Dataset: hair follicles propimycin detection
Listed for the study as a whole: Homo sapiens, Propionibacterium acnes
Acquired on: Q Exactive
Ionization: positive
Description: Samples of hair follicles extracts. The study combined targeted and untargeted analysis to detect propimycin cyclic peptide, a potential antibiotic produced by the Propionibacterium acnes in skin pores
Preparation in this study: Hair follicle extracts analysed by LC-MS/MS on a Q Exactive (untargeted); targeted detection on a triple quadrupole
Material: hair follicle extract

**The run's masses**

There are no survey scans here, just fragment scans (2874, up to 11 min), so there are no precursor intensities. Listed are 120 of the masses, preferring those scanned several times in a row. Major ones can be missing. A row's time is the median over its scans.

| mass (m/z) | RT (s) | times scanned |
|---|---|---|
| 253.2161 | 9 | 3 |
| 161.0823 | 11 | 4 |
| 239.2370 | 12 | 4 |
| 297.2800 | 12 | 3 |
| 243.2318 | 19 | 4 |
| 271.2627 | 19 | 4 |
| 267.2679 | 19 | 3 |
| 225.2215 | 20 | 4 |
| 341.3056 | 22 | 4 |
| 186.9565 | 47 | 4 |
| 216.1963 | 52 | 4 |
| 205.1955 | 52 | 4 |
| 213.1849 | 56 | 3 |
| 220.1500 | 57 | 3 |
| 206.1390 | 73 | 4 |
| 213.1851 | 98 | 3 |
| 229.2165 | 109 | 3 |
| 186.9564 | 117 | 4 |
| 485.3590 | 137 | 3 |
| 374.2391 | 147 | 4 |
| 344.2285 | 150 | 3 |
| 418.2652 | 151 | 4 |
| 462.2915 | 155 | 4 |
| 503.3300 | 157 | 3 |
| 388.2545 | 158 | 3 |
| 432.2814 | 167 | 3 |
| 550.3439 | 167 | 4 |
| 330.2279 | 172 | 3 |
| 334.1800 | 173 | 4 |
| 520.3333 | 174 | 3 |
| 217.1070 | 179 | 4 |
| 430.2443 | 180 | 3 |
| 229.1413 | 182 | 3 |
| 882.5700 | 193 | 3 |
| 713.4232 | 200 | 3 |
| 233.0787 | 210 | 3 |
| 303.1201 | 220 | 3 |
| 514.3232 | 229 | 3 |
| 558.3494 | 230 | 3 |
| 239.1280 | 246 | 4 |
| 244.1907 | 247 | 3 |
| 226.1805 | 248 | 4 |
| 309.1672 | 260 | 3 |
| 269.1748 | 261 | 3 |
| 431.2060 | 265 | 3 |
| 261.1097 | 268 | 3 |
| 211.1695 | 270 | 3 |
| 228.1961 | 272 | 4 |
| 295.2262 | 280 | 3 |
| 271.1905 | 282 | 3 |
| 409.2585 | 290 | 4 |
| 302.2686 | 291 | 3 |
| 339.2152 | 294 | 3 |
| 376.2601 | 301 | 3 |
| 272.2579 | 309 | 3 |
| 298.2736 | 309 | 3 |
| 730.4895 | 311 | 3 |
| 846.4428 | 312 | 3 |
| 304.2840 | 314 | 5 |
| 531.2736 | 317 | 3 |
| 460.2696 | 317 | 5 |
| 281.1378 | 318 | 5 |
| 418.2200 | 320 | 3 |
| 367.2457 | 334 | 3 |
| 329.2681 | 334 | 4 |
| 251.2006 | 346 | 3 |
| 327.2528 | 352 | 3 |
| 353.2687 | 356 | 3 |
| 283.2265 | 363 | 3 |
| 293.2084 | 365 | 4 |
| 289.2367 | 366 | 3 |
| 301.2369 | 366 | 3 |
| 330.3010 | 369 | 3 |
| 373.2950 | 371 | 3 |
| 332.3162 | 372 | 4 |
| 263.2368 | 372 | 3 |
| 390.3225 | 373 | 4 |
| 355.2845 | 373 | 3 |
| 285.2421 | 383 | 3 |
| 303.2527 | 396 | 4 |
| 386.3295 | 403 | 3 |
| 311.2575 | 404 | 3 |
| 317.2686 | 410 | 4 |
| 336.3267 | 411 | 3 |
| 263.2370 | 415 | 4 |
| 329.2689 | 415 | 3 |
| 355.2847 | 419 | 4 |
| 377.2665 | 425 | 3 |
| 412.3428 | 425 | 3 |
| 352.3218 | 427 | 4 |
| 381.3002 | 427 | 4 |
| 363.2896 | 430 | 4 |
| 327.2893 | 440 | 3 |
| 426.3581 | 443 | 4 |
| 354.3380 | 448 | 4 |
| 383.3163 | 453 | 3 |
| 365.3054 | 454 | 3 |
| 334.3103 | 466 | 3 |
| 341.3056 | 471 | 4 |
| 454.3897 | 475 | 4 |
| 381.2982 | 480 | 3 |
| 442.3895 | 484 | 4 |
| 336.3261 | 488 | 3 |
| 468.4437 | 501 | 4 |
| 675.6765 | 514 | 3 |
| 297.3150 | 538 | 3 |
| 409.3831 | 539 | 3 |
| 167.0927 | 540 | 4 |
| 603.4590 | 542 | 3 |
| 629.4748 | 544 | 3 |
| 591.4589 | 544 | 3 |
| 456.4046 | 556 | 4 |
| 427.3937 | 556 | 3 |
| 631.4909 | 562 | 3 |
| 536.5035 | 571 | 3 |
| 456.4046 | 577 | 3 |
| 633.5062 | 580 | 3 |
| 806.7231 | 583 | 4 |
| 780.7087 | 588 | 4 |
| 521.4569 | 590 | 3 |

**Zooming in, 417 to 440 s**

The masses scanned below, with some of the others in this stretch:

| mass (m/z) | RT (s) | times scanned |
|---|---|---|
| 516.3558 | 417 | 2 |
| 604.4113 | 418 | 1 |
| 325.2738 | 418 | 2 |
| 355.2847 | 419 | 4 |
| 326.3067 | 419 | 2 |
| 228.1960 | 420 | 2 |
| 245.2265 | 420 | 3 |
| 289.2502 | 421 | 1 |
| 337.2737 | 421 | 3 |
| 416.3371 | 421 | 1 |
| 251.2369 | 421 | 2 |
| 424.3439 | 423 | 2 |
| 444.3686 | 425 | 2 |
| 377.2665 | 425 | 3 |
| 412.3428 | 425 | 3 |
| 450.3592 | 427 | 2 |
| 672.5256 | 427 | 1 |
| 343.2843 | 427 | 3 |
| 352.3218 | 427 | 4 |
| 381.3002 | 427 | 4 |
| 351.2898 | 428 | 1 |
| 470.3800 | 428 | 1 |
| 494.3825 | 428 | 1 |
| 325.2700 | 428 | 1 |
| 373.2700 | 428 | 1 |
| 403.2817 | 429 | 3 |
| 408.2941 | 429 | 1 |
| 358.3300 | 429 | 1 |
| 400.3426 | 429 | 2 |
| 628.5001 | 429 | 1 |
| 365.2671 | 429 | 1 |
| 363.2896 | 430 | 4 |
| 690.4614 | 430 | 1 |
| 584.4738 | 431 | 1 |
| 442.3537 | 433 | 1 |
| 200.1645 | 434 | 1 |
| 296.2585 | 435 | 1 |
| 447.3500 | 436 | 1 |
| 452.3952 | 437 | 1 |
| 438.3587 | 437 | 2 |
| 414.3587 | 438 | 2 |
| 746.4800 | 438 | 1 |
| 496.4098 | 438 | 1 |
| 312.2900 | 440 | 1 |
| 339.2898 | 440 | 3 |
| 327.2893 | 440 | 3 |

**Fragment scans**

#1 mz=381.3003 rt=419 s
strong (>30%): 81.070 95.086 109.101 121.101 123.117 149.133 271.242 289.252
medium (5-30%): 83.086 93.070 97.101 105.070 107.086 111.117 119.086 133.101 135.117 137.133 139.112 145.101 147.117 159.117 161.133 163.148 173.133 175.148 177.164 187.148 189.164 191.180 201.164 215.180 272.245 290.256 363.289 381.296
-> Likely formula C23H40O4 ([M+H]+, ion C23H41O4+). (p = 0.83).
Peak formulas, by exact mass:
- 81.070 C6H9+
- 83.086 C6H11+
- 93.070 C7H9+
- 95.086 C7H11+
- 97.101 C7H13+
- 105.070 C8H9+
- 107.086 C8H11+
- 109.101 C8H13+
- 111.117 C8H15+
- 119.086 C9H11+
- 133.101 C10H13+
- 137.133 C10H17+
- 139.112 C9H15O+
- 145.101 C11H13+
- 147.117 C11H15+
- 159.117 C12H15+
- 161.133 C12H17+
- 163.148 C12H19+
- 173.133 C13H17+
- 175.148 C13H19+
- 177.164 C13H21+
- 187.148 C14H19+
- 189.164 C14H21+
- 191.180 C14H23+
- 201.164 C15H21+
- 271.242 C20H31+
- 289.252 C20H33O+ (loss of C3H8O3)
- 363.289 C23H39O3+ (loss of H2O)
- 381.296 C23H41O4+ (precursor)

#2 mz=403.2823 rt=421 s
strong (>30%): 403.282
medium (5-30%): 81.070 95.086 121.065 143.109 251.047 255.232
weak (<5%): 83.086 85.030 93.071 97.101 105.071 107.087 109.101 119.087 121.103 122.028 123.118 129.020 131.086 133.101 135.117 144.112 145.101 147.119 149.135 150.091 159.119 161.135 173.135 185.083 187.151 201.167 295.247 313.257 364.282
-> Appears at about the same time as scan 1, and the two masses fit one molecule, C23H40O4, as [M+H]+ there and [M+Na]+ here. So this ion is probably C23H40NaO4+.
Peak formulas, by exact mass:
- 81.070 C6H9+
- 83.086 C6H11+
- 95.086 C7H11+
- 97.101 C7H13+
- 109.101 C8H13+
- 121.065 C8H9O+
- 131.086 C10H11+
- 133.101 C10H13+
- 145.101 C11H13+
- 255.232 C16H31O2+
- 403.282 C23H40NaO4+ (precursor)

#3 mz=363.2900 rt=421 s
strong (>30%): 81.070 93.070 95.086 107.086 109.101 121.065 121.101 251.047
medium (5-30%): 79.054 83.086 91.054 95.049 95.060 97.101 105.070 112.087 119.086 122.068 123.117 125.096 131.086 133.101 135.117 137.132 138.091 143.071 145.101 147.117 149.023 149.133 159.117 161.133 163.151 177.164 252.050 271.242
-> Appears at about the same time as scan 1, and together they fit one molecule, C23H40O4, as [M+H]+ there and [M+H-H2O]+ here. Without that clue: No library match. Formula: undetermined. Low-mass fragments fit 161.133 C12H17+, 159.117 C12H15+, 147.117 C11H15+, 145.101 C11H13+, 143.071 C7H11O3+, 138.091 C8H12NO+, 137.132 C10H17+, 133.101 C10H13+, 131.086 C10H11+, 119.086 C9H11+, 109.101 C8H13+, 107.086 C8H11+, 105.070 C8H9+, 97.101 C7H13+, 95.086 C7H11+, 95.060 C5H7N2+, 93.070 C7H9+, 91.054 C7H7+, 83.086 C6H11+, 81.070 C6H9+, 79.054 C6H7+. Commonly read as 91.054 (benzyl or tropylium), though other structures fit.

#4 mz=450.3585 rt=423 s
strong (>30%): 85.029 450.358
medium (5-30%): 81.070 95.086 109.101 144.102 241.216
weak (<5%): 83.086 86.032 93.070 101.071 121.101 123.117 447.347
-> Level 3: CAR 20:3 | C27H47NO4 | [M+H]+.
Peak formulas, by exact mass:
- 81.070 C6H9+
- 85.029 C4H5O2+
- 95.086 C7H11+
- 109.101 C8H13+
- 144.102 C7H14NO2+
- 241.216 C15H29O2+

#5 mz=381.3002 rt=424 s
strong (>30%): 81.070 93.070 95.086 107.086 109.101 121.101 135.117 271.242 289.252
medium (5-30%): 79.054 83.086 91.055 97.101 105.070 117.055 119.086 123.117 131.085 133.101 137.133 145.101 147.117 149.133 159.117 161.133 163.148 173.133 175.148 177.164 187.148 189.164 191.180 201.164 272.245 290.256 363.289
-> Likely formula C23H40O4 ([M+H]+, ion C23H41O4+). (p = 0.96). Class: Glycerolipids.
Peak formulas, by exact mass:
- 79.054 C6H7+
- 81.070 C6H9+
- 83.086 C6H11+
- 91.055 C7H7+
- 93.070 C7H9+
- 95.086 C7H11+
- 97.101 C7H13+
- 105.070 C8H9+
- 107.086 C8H11+
- 109.101 C8H13+
- 117.055 C5H9O3+
- 119.086 C9H11+
- 131.085 C10H11+
- 133.101 C10H13+
- 137.133 C10H17+
- 145.101 C11H13+
- 147.117 C11H15+
- 159.117 C12H15+
- 161.133 C12H17+
- 163.148 C12H19+
- 173.133 C13H17+
- 175.148 C13H19+
- 177.164 C13H21+
- 187.148 C14H19+
- 189.164 C14H21+
- 191.180 C14H23+
- 201.164 C15H21+
- 271.242 C20H31+
- 289.252 C20H33O+ (loss of C3H8O3)
- 363.289 C23H39O3+ (loss of H2O)

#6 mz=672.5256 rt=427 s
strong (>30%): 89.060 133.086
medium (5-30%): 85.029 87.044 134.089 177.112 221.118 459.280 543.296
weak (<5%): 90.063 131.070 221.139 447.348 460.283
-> Likely formula C34H70O11 ([M+NH4]+, ion C34H74NO11+). (p = 0.91). Class: Organooxygen compounds.
Possible structures for C34H70O11 [M+NH4]+ (probability):
- CCCCCCCCCCCCCCOCCOCCOCCOCCOCCOCCOCCOCCOCCOCCO (0.28)
- CCCCCCCCCCCCC(C)OCCOCCOCCOCCOCCOCCOCCOCCOCCOCCO (in silico) (0.05)
- not listed (0.67)
Peak formulas, by exact mass:
- 85.029 C4H5O2+
- 87.044 C4H7O2+
- 89.060 C4H9O2+
- 133.086 C6H13O3+
- 177.112 C8H17O4+
- 221.118 C13H17O3+
- 459.280 C20H43O11+

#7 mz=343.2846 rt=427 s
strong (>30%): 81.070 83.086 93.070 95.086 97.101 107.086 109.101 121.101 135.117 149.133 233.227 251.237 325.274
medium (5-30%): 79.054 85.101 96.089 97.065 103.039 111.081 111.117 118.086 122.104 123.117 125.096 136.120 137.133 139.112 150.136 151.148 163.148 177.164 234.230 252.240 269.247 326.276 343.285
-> Lipid MG 17:1 (C20H38O4, [M+H]+); chains and positions are not fixed. (p = 0.97).
Peak formulas, by exact mass:
- 79.054 C6H7+
- 81.070 C6H9+
- 83.086 C6H11+
- 85.101 C6H13+
- 93.070 C7H9+
- 95.086 C7H11+
- 97.065 C6H9O+
- 97.101 C7H13+
- 103.039 C4H7O3+
- 107.086 C8H11+
- 109.101 C8H13+
- 111.081 C7H11O+
- 111.117 C8H15+
- 125.096 C8H13O+
- 137.133 C10H17+
- 139.112 C9H15O+
- 151.148 C11H19+
- 163.148 C12H19+
- 177.164 C13H21+
- 233.227 C17H29+
- 251.237 C17H31O+ (loss of C3H8O3)
- 269.247 C17H33O2+ (loss of C3H6O2)
- 325.274 C20H37O3+ (loss of H2O)
- 343.285 C20H39O4+ (precursor)

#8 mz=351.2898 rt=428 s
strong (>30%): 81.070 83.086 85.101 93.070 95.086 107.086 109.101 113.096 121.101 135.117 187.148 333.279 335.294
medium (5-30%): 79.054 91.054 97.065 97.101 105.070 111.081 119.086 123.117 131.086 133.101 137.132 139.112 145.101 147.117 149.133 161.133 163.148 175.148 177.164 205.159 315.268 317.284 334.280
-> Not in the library, but it fragments like FA 20:2 offset by +42.0106 = +C2H2O. That gives C22H38O3 ([M+H]+). The link is tentative.
Peak formulas, by exact mass:
- 79.054 C6H7+
- 81.070 C6H9+
- 83.086 C6H11+
- 85.101 C6H13+
- 91.054 C7H7+
- 93.070 C7H9+
- 95.086 C7H11+
- 97.065 C6H9O+
- 97.101 C7H13+
- 105.070 C8H9+
- 107.086 C8H11+
- 109.101 C8H13+
- 111.081 C7H11O+
- 119.086 C9H11+
- 133.101 C10H13+
- 137.132 C10H17+
- 139.112 C9H15O+
- 147.117 C11H15+
- 161.133 C12H17+
- 163.148 C12H19+
- 175.148 C13H19+
- 177.164 C13H21+
- 205.159 C14H21O+
- 315.268 C22H35O+ (loss of 2 H2O)
- 333.279 C22H37O2+ (loss of H2O)

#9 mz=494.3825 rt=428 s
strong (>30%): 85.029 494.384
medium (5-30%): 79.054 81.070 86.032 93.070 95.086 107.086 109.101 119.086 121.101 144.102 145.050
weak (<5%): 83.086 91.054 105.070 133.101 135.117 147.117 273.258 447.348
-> [M+H]+ of CAR 22:3;O, C29H51NO5 (rule-based lipid annotation).
Peak formulas, by exact mass:
- 79.054 C6H7+
- 81.070 C6H9+
- 85.029 C4H5O2+
- 93.070 C7H9+
- 95.086 C7H11+
- 107.086 C8H11+
- 109.101 C8H13+
- 119.086 C9H11+
- 133.101 C10H13+
- 144.102 C7H14NO2+
- 145.050 C6H9O4+
- 447.348 C28H47O4+ (loss of CH5NO)
- 494.384 C29H52NO5+ (precursor)

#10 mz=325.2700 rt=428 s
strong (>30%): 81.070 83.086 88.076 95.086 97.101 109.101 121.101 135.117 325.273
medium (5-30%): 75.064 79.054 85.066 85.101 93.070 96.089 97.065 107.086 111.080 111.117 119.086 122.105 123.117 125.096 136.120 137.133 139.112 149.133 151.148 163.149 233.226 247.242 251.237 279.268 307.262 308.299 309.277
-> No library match. Formula: undetermined. Low-mass fragments fit 125.096 C8H13O+, 119.086 C9H11+, 111.117 C8H15+, 109.101 C8H13+, 107.086 C8H11+, 97.101 C7H13+, 95.086 C7H11+, 93.070 C7H9+, 88.076 C4H10NO+, 85.101 C6H13+, 85.066 C5H9O+, 83.086 C6H11+, 81.070 C6H9+, 79.054 C6H7+.

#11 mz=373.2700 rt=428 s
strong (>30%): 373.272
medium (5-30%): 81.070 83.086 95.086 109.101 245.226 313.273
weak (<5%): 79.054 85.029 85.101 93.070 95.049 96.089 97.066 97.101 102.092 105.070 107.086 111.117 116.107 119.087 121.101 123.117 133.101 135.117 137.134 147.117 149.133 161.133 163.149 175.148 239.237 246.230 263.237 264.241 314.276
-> The ion is C22H38NaO3+. This ion alone may not settle the call. (p = 0.94).
Peak formulas, by exact mass:
- 79.054 C6H7+
- 81.070 C6H9+
- 83.086 C6H11+
- 85.029 C4H5O2+
- 85.101 C6H13+
- 93.070 C7H9+
- 95.049 C6H7O+
- 95.086 C7H11+
- 97.066 C6H9O+
- 97.101 C7H13+
- 105.070 C8H9+
- 107.086 C8H11+
- 109.101 C8H13+
- 111.117 C8H15+
- 133.101 C10H13+
- 147.117 C11H15+
- 161.133 C12H17+
- 163.149 C12H19+
- 175.148 C13H19+
- 239.237 C16H31O+
- 245.226 C18H29+
- 263.237 C18H31O+
- 313.273 C19H37O3+ (loss of C3HNa)
- 373.272 C22H38NaO3+ (precursor)

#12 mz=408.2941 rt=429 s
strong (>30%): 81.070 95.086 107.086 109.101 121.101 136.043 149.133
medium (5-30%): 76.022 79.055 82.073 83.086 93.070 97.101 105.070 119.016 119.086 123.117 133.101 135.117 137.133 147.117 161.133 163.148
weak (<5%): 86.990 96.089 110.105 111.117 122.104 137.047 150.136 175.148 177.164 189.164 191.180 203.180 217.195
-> Likely formula C24H41NO2S ([M+H]+, ion C24H42NO2S+). (p = 0.96). Class: Prenol lipids.
Possible structures for C24H41NO2S [M+H]+ (probability):
- COC(=O)C(N)CSCC=C(C)CCC=C(C)CCC=C(C)CCC=C(C)C (0.37)
- COC(=O)C(CS)NCC=C(C)CCC=C(C)CCC=C(C)CCC=C(C)C (0.04)
- COC(=O)C(N)CSC(C=C(C)CCC=C(C)C)CC=C(C)CCC=C(C)C (0.03)
- not listed (0.56)
Peak formulas, by exact mass:
- 76.022 C2H6NS+
- 79.055 C6H7+
- 81.070 C6H9+
- 83.086 C6H11+
- 93.070 C7H9+
- 95.086 C7H11+
- 97.101 C7H13+
- 105.070 C8H9+
- 107.086 C8H11+
- 109.101 C8H13+
- 119.016 C4H7O2S+
- 119.086 C9H11+
- 133.101 C10H13+
- 136.043 C4H10NO2S+
- 137.133 C10H17+
- 147.117 C11H15+
- 161.133 C12H17+
- 163.148 C12H19+
- 175.148 C13H19+
- 177.164 C13H21+
- 189.164 C14H21+
- 203.180 C15H23+
- 217.195 C16H25+

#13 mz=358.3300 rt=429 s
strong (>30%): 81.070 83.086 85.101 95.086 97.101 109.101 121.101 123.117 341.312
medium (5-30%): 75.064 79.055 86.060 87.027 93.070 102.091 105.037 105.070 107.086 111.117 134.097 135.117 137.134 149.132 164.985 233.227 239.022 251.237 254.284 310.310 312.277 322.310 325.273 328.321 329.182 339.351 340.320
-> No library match. Candidate ion formulas, none certain: C21H44NO3+, score 0.77. If right, neutral C21H43NO3, [M+H]+. Under C21H44NO3+: assigned ions: 340.320 C21H42NO2+, 328.321 C20H42NO2+, 322.310 C21H40NO+, 310.310 C20H40NO+, 254.284 C17H36N+, 134.097 C9H12N+, 111.117 C8H15+, 109.101 C8H13+, 107.086 C8H11+, 105.070 C8H9+, 102.091 C5H12NO+, 97.101 C7H13+, 95.086 C7H11+, 93.070 C7H9+, 86.060 C4H8NO+, 85.101 C6H13+, 83.086 C6H11+, 81.070 C6H9+, 79.055 C6H7+. Losses from the precursor: H2O to 340.320, 2 H2O to 322.310.

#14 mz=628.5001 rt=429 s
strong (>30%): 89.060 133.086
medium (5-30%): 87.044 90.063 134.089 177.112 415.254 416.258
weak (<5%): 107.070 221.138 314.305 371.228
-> Likely formula C32H66O10 ([M+NH4]+, ion C32H70NO10+). (p = 0.92).
Possible structures for C32H66O10 [M+NH4]+ (probability):
- CCCCCCCCCCCCCCOCCOCCOCCOCCOCCOCCOCCOCCOCCO (0.50)
- not listed (0.50)
Peak formulas, by exact mass:
- 87.044 C4H7O2+
- 89.060 C4H9O2+
- 133.086 C6H13O3+
- 177.112 C8H17O4+
- 221.138 C10H21O5+
- 415.254 C18H39O10+

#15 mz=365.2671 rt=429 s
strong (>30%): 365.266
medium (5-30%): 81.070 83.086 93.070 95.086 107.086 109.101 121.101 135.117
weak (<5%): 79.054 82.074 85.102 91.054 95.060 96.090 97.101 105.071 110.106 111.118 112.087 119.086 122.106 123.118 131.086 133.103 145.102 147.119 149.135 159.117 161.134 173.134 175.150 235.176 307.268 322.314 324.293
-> Elutes with scan 7, and the two masses fit one molecule, C20H38O4, as [M+H]+ there and [M+Na]+ here. Likely the lipid MG 17:1 (C20H38O4, [M+Na]+). This ion alone may not settle the call. (p = 0.88).
Peak formulas, by exact mass:
- 79.054 C6H7+
- 81.070 C6H9+
- 83.086 C6H11+
- 85.102 C6H13+
- 91.054 C7H7+
- 93.070 C7H9+
- 95.086 C7H11+
- 97.101 C7H13+
- 105.071 C8H9+
- 107.086 C8H11+
- 109.101 C8H13+
- 111.118 C8H15+
- 119.086 C9H11+
- 131.086 C10H11+
- 145.102 C11H13+
- 159.117 C12H15+
- 365.266 C20H38NaO4+ (precursor)

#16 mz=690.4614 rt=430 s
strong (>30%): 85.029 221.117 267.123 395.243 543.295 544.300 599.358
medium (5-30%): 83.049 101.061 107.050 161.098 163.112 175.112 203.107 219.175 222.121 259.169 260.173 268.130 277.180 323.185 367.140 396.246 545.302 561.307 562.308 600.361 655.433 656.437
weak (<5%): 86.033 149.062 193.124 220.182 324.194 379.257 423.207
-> Likely formula C39H60O9 ([M+NH4]+, ion C39H64NO9+). (p = 0.72).
Peak formulas, by exact mass:
- 83.049 C5H7O+
- 85.029 C4H5O2+
- 101.061 C5H9O2+
- 163.112 C11H15O+
- 175.112 C12H15O+
- 203.107 C13H15O2+
- 219.175 C15H23O+
- 221.117 C13H17O3+
- 259.169 C17H23O2+
- 267.123 C14H19O5+
- 277.180 C17H25O3+
- 323.185 C18H27O5+
- 324.194 C21H26NO2+
- 367.140 C18H23O8+
- 395.243 C22H35O6+
- 561.307 C31H45O9+

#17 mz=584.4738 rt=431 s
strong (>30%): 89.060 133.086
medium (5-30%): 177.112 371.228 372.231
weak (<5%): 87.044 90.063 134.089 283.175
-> Tentatively CCCCCCCCCCCCCCOCCOCCOCCOCCOCCOCCOCCOCCO or a related isomer (C30H62O9, [M+NH4]+). (p = 0.60). Class: Organooxygen compounds.
Peak formulas, by exact mass:
- 89.060 C4H9O2+
- 133.086 C6H13O3+
- 177.112 C8H17O4+
- 371.228 C16H35O9+

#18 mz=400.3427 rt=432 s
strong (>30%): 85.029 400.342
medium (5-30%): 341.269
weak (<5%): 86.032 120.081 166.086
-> [M+H]+ of CAR 16:0, C23H45NO4; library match, given at the level the spectrum supports. Branching and the place of the chain on the backbone are not determined. Class: acylcarnitine.
Peak formulas, by exact mass:
- 85.029 C4H5O2+
- 341.269 C20H37O4+ (loss of C3H9N)
- 400.342 C23H46NO4+ (precursor)

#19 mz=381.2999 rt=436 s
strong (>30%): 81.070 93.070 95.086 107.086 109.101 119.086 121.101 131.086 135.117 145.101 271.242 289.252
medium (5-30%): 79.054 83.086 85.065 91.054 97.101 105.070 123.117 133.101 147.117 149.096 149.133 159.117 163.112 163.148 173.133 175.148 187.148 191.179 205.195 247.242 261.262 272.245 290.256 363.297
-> Likely formula C23H40O4 ([M+H]+, ion C23H41O4+). (p = 0.94). Class: Glycerolipids.
Peak formulas, by exact mass:
- 79.054 C6H7+
- 81.070 C6H9+
- 83.086 C6H11+
- 85.065 C5H9O+
- 91.054 C7H7+
- 93.070 C7H9+
- 95.086 C7H11+
- 97.101 C7H13+
- 105.070 C8H9+
- 107.086 C8H11+
- 109.101 C8H13+
- 119.086 C9H11+
- 131.086 C10H11+
- 133.101 C10H13+
- 145.101 C11H13+
- 147.117 C11H15+
- 149.096 C10H13O+
- 159.117 C12H15+
- 163.112 C11H15O+
- 163.148 C12H19+
- 173.133 C13H17+
- 175.148 C13H19+
- 187.148 C14H19+
- 191.179 C14H23+
- 205.195 C15H25+
- 247.242 C18H31+
- 271.242 C20H31+
- 289.252 C20H33O+ (loss of C3H8O3)

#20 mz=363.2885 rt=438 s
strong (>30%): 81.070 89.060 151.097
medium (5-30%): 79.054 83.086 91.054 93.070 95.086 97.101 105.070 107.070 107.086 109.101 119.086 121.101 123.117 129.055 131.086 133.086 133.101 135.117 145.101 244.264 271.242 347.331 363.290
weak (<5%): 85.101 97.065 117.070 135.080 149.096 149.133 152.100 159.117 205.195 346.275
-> This mass peaks at the same time as that of scan 1, and together they fit one molecule, C23H40O4, as [M+H]+ there and [M+H-H2O]+ here. So this ion is probably C23H39O3+.
Peak formulas, by exact mass:
- 79.054 C6H7+
- 81.070 C6H9+
- 83.086 C6H11+
- 91.054 C7H7+
- 93.070 C7H9+
- 95.086 C7H11+
- 97.065 C6H9O+
- 97.101 C7H13+
- 105.070 C8H9+
- 107.070 C4H11O3+
- 107.086 C8H11+
- 109.101 C8H13+
- 119.086 C9H11+
- 129.055 C6H9O3+
- 131.086 C10H11+
- 133.101 C10H13+
- 145.101 C11H13+
- 149.096 C10H13O+
- 271.242 C20H31+ (loss of C3H8O3)
- 363.290 C23H39O3+ (precursor)

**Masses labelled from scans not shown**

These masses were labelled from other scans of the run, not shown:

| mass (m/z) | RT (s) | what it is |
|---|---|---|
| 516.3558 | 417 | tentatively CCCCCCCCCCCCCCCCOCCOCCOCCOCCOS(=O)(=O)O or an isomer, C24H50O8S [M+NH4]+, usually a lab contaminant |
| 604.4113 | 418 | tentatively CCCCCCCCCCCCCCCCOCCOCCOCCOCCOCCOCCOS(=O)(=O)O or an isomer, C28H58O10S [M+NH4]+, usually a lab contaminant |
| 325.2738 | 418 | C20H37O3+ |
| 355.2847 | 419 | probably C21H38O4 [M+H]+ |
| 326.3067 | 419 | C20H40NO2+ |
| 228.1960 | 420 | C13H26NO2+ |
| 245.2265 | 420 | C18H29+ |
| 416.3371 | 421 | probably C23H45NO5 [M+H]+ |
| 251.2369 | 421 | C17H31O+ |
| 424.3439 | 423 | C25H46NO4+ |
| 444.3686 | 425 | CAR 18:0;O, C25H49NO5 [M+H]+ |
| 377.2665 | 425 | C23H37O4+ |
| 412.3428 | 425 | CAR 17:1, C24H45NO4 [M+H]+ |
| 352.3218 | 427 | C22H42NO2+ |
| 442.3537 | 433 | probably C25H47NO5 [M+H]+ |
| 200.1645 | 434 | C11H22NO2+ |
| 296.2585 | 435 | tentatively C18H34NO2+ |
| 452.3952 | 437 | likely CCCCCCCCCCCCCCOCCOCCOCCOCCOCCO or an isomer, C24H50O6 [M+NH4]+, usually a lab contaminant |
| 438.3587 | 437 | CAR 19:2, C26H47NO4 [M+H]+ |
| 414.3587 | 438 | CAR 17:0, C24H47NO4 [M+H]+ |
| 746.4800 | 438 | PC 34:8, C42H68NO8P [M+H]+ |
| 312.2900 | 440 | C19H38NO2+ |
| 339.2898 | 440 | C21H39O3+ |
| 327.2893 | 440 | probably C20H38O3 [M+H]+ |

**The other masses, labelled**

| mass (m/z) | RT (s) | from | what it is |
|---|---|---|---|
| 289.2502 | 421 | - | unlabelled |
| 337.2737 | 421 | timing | probably [M+H-H2O]+ of the molecule that gives 355.2847 (C21H38O4) |
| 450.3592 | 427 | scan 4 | CAR 20:3, C27H47NO4 [M+H]+ |
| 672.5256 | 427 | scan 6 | probably C34H70O11 [M+NH4]+ |
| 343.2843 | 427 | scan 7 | MG 17:1, C20H38O4 [M+H]+ |
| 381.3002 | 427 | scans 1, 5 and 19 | probably C23H40O4 [M+H]+ |
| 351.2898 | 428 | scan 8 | probably C22H38O3 [M+H]+ |
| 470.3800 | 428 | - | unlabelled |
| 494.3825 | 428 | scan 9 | CAR 22:3;O, C29H51NO5 [M+H]+ |
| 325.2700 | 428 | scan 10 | unlabelled |
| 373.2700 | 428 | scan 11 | probably C22H38NaO3+ |
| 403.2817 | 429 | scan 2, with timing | probably [M+Na]+ of the molecule that gives 381.3002 (C23H40O4) |
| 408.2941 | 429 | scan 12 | probably C24H41NO2S [M+H]+ |
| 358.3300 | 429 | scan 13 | unlabelled |
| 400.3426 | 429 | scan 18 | putatively CAR 16:0, C23H45NO4 [M+H]+ |
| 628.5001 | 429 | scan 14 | probably C32H66O10 [M+NH4]+ |
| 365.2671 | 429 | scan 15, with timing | probably [M+Na]+ of the molecule that gives 343.2843 (MG 17:1) |
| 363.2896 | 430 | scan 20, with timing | probably [M+H-H2O]+ of the molecule that gives 381.3002 (C23H40O4) |
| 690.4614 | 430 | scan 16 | probably C39H60O9 [M+NH4]+ |
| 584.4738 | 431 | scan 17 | tentatively CCCCCCCCCCCCCCOCCOCCOCCOCCOCCOCCOCCOCCO or an isomer, C30H62O9 [M+NH4]+, usually a lab contaminant |
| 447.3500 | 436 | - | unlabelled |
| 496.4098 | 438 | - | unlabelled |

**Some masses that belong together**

- At 419 s, 2 masses probably come from one molecule, C21H38O4: 355.2847 [M+H]+ and 337.2737 [M+H-H2O]+.
- At 427 s, 2 masses probably come from one molecule, MG 17:1 (C20H38O4): 343.2843 [M+H]+ and 365.2671 [M+Na]+.
- At 427 s, 3 masses probably come from one molecule, C23H40O4: 381.3002 [M+H]+, 403.2817 [M+Na]+ and 363.2896 [M+H-H2O]+.